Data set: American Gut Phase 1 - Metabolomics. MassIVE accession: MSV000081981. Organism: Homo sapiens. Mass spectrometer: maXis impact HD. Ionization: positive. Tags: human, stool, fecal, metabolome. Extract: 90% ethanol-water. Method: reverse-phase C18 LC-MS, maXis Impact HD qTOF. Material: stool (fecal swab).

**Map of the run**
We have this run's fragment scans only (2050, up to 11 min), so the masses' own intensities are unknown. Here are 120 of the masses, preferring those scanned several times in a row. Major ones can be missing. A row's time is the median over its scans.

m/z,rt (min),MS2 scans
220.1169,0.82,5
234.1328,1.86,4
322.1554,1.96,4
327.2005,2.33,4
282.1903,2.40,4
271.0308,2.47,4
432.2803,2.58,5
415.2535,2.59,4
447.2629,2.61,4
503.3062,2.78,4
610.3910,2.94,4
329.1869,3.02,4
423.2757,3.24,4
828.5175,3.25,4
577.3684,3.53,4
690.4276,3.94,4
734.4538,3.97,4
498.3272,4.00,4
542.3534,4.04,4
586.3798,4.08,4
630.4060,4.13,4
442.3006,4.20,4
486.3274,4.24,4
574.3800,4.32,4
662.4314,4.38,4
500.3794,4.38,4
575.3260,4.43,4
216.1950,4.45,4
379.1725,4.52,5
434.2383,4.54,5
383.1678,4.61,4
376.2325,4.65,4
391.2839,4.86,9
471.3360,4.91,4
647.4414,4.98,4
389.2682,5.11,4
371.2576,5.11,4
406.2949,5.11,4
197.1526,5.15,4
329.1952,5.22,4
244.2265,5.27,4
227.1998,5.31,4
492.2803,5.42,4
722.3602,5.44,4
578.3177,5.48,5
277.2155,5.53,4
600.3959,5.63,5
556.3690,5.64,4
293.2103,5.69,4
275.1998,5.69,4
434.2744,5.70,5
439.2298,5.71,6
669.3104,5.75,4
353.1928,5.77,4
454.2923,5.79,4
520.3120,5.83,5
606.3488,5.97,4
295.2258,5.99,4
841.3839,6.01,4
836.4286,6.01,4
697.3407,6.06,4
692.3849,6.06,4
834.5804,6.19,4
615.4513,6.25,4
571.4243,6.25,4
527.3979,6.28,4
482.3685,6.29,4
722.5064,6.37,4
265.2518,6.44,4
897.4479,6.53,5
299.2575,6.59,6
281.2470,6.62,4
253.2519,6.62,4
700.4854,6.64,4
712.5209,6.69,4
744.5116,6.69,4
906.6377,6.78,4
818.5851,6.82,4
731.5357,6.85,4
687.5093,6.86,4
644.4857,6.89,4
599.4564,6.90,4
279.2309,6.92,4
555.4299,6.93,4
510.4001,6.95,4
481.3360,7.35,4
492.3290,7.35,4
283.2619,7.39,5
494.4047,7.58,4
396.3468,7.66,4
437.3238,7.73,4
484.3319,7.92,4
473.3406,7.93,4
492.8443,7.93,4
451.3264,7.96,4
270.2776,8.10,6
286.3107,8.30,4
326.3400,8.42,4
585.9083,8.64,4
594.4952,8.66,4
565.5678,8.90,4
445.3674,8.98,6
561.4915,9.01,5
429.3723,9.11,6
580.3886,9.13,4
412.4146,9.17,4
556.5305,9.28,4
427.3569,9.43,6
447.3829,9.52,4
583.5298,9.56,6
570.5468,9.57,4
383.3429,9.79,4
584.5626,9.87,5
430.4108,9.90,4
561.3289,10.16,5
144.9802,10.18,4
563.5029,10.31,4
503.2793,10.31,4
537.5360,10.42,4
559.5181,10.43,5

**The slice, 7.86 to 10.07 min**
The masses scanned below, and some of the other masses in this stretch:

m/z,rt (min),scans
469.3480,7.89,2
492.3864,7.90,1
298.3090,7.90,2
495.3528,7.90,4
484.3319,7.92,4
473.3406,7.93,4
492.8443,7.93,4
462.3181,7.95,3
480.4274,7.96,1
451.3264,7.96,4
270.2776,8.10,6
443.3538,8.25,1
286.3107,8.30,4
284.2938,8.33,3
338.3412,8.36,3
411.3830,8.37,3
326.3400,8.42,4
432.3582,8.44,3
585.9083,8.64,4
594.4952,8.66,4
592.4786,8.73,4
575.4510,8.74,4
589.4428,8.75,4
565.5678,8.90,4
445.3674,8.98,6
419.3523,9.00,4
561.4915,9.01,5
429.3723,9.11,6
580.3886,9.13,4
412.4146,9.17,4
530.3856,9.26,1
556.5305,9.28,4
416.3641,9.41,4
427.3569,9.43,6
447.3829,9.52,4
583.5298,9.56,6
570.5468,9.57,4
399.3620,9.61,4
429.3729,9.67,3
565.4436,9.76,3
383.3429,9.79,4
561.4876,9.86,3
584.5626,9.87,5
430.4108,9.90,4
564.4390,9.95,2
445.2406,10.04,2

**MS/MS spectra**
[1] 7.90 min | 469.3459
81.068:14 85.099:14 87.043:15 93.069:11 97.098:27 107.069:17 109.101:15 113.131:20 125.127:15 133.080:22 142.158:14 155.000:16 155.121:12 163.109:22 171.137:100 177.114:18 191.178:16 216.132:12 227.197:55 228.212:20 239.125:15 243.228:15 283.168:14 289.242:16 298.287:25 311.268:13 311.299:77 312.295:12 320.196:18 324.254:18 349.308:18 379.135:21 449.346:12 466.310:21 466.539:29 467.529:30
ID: Low-mass fragments fit 142.158 C9H20N+, 113.131 C8H17+, 109.101 C8H13+, 107.069 C4H11O3+, 93.069 C7H9+, 87.043 C4H7O2+. No formula scored well. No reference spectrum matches.

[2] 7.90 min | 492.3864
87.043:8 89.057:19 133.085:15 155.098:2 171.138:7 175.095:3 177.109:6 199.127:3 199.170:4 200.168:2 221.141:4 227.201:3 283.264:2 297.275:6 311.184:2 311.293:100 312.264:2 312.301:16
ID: Low-mass fragments fit 171.138 C10H19O2+, 87.043 C4H7O2+. Formula candidates: C26H54NO7+ 0.19. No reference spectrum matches.

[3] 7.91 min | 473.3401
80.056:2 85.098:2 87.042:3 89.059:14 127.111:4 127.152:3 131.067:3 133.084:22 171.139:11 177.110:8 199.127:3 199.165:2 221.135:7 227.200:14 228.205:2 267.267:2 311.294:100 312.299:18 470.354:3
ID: Likely Phylloquinone, CC(=CCC1=C(C)C(=O)c2ccccc2C1=O)CCCC(C)CCCC(C)CCCC(C)C or a close isomer (C31H46O2, [M+Na]+). A better scan would help confirm this. Estimated probability 0.74.
Possible structures for C31H46O2 [M+Na]+ (probability): Phylloquinone, CC(=CCC1=C(C)C(=O)c2ccccc2C1=O)CCCC(C)CCCC(C)CCCC(C)C, p=0.41; other, p=0.59
Peaks: 311.294 C20H39O2+ loss of C11H7Na

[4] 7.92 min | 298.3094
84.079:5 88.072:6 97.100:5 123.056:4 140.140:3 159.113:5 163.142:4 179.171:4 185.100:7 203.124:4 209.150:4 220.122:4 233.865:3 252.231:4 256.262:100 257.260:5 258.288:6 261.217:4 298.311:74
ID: Precursor loses C3H6 to 256.262. Formula candidates: C19H40NO+ 0.56. Top candidate: [M+H]+ of C19H39NO. Under C19H40NO+: assigned product ions: 256.262 C16H34NO+, 97.100 C7H13+, 84.079 C5H10N+. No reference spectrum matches.

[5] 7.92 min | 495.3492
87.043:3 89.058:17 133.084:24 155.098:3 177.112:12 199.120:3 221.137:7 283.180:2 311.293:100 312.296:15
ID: Tentative composition C32H47O4+. A better scan would help confirm this. Estimated probability 0.69.
Peaks: 311.293 C20H39O2+ loss of C12H8O2

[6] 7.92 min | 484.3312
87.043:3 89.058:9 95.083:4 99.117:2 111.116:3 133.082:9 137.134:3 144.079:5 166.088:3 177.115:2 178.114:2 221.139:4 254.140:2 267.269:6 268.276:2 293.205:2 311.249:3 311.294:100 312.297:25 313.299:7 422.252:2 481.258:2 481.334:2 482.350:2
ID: Low-mass fragments fit 144.079 C10H10N+, 89.058 C4H9O2+. No formula scored well. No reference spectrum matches.

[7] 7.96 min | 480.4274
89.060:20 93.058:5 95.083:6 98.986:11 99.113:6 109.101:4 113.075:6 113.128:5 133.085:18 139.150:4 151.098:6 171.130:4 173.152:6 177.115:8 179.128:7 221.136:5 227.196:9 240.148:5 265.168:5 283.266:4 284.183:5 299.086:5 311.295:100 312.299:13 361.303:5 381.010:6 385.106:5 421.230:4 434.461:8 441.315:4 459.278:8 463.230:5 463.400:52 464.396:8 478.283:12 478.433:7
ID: Tentative composition C26H58NO6+. This ion alone may not settle the call. Some main peaks are unassigned, so the spectrum may be mixed.

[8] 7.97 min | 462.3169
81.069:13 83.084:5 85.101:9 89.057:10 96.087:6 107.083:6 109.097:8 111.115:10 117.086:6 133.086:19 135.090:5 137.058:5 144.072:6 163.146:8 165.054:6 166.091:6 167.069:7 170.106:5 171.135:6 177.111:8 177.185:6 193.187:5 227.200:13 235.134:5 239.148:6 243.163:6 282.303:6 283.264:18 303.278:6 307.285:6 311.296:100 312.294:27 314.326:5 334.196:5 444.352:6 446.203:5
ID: Tentative composition C27H44NO5+. A better scan would help confirm this.

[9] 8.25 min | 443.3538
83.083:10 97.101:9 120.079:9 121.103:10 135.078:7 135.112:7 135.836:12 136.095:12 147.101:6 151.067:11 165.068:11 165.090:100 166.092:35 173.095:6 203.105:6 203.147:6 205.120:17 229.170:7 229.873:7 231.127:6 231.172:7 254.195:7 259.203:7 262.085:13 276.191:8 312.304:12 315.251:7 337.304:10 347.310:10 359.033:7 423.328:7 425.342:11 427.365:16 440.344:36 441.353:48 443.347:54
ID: Tentative composition C29H47O3+. A better scan would help confirm this.

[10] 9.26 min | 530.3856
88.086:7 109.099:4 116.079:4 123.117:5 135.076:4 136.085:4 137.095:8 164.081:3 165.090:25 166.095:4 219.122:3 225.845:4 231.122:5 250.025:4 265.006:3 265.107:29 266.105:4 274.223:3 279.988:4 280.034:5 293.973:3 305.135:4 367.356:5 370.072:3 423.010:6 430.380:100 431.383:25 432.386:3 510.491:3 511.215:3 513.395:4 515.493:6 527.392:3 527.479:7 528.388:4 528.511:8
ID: Low-mass fragments fit 123.117 C9H15+, 88.086 C3H10N3+. No formula scored well. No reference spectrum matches.

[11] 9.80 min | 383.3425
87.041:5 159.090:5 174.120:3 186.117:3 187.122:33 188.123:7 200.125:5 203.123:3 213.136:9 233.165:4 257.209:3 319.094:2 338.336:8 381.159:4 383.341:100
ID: Tentative composition C26H43N2+. A better scan would help confirm this. Estimated probability 0.82.
Peaks: 383.341 C26H43N2+ precursor; 213.136 C14H17N2+ loss of C12H26; 187.122 C12H15N2+ loss of C14H28; 159.090 C10H11N2+

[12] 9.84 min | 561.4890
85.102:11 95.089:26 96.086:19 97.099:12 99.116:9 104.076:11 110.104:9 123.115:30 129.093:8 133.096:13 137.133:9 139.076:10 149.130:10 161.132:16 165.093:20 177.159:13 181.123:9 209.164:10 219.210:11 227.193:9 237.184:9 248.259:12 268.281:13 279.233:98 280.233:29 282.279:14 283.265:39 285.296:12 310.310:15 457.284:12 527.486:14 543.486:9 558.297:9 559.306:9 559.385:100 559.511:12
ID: Tentative composition C36H65O4+. A better scan would help confirm this.

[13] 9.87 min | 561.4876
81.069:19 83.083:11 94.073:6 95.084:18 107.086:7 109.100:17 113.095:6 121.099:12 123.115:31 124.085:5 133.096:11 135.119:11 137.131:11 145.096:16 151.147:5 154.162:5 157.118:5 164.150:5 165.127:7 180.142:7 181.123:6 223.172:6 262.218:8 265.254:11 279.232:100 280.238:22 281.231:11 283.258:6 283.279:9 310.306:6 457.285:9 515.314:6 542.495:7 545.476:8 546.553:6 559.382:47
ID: Composition C36H65O4+; not identified further. A better scan would help confirm this.

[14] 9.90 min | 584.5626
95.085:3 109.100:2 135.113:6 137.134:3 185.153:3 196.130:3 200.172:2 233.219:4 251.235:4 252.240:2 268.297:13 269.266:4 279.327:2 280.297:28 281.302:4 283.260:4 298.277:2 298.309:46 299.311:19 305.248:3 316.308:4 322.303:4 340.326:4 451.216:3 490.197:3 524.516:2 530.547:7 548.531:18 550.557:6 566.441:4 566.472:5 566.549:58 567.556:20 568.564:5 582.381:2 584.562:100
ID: Precursor loses H2O to 566.549. Formula candidates: C36H74NO4+ 0.89. Top candidate: [M+H]+ of C36H73NO4. Under C36H74NO4+: peaks explained: 566.549 C36H72NO3+, 298.309 C19H40NO+, 283.260 C18H35O2+, 280.297 C19H38N+, 268.297 C18H38N+, 251.235 C17H31O+, 185.153 C11H21O2+, 109.100 C8H13+, 95.085 C7H11+. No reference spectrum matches.

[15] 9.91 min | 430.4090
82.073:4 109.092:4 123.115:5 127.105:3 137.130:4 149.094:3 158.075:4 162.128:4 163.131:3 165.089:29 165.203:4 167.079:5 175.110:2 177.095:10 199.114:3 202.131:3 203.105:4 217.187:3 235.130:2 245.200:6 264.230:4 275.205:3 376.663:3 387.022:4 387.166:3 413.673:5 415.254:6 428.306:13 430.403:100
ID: Low-mass fragments fit 163.131 C8H19O3+, 123.115 C9H15+. No formula scored well. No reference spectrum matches.

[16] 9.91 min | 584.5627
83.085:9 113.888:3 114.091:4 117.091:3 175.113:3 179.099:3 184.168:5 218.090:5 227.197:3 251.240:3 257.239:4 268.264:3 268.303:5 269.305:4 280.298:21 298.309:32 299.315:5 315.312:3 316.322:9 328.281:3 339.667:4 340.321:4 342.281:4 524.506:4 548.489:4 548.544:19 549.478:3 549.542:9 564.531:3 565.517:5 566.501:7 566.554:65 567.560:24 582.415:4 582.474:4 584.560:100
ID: Composition C36H74NO4+; not identified further. A better scan would help confirm this.

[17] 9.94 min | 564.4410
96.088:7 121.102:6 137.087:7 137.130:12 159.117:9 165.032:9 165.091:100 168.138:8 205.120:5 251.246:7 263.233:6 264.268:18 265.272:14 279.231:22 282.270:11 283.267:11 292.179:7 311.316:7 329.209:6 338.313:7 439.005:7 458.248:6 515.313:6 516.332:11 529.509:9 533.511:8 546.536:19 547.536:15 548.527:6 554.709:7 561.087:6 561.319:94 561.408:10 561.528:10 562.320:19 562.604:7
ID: Low-mass fragments fit 168.138 C10H18NO+, 159.117 C12H15+. No formula scored well. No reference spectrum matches.

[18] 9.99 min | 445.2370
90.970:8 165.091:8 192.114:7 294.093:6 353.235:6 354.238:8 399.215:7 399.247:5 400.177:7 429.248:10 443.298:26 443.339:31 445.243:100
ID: Precursor loses C2H7N to 400.177. Low-mass fragments fit 165.091 C10H13O2+. No formula scored well. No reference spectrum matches.

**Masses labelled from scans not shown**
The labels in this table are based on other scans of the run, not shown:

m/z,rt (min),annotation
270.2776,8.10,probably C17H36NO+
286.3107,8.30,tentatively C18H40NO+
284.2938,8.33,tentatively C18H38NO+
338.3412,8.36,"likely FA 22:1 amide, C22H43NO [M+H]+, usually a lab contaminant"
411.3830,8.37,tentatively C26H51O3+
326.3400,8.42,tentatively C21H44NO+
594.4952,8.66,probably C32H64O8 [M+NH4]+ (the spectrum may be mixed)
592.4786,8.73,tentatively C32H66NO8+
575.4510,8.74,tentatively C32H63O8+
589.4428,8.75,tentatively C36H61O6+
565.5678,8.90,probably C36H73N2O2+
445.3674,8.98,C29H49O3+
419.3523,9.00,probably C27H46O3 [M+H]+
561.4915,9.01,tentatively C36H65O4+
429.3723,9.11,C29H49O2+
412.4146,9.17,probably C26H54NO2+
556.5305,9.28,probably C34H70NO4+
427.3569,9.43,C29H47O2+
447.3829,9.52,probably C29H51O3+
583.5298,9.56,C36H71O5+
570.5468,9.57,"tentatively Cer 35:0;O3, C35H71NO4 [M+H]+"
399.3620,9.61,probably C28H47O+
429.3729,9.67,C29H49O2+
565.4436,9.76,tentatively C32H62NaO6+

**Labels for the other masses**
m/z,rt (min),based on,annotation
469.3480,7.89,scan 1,not assigned
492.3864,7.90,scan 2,not assigned
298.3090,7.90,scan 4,not assigned
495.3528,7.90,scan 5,"tentatively C32H47O4+, in a PEG-type series, so probably a contaminant"
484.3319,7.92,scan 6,not assigned
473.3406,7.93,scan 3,"likely Phylloquinone or an isomer, C31H46O2 [M+Na]+, though it lies in a PEG-type series"
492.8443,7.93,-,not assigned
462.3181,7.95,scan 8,tentatively C27H44NO5+
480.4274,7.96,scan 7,tentatively C26H58NO6+ (the spectrum may be mixed)
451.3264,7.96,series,"likely an ethoxylated polymer, one of a series with steps of C2H4O"
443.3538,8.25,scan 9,tentatively C29H47O3+
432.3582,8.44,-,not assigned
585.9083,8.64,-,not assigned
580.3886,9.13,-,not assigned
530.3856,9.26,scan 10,not assigned
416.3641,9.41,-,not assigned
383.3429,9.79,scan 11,tentatively C26H43N2+
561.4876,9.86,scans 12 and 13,tentatively C36H65O4+
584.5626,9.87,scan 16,probably C36H74NO4+
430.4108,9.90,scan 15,not assigned
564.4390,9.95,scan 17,not assigned
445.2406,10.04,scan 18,not assigned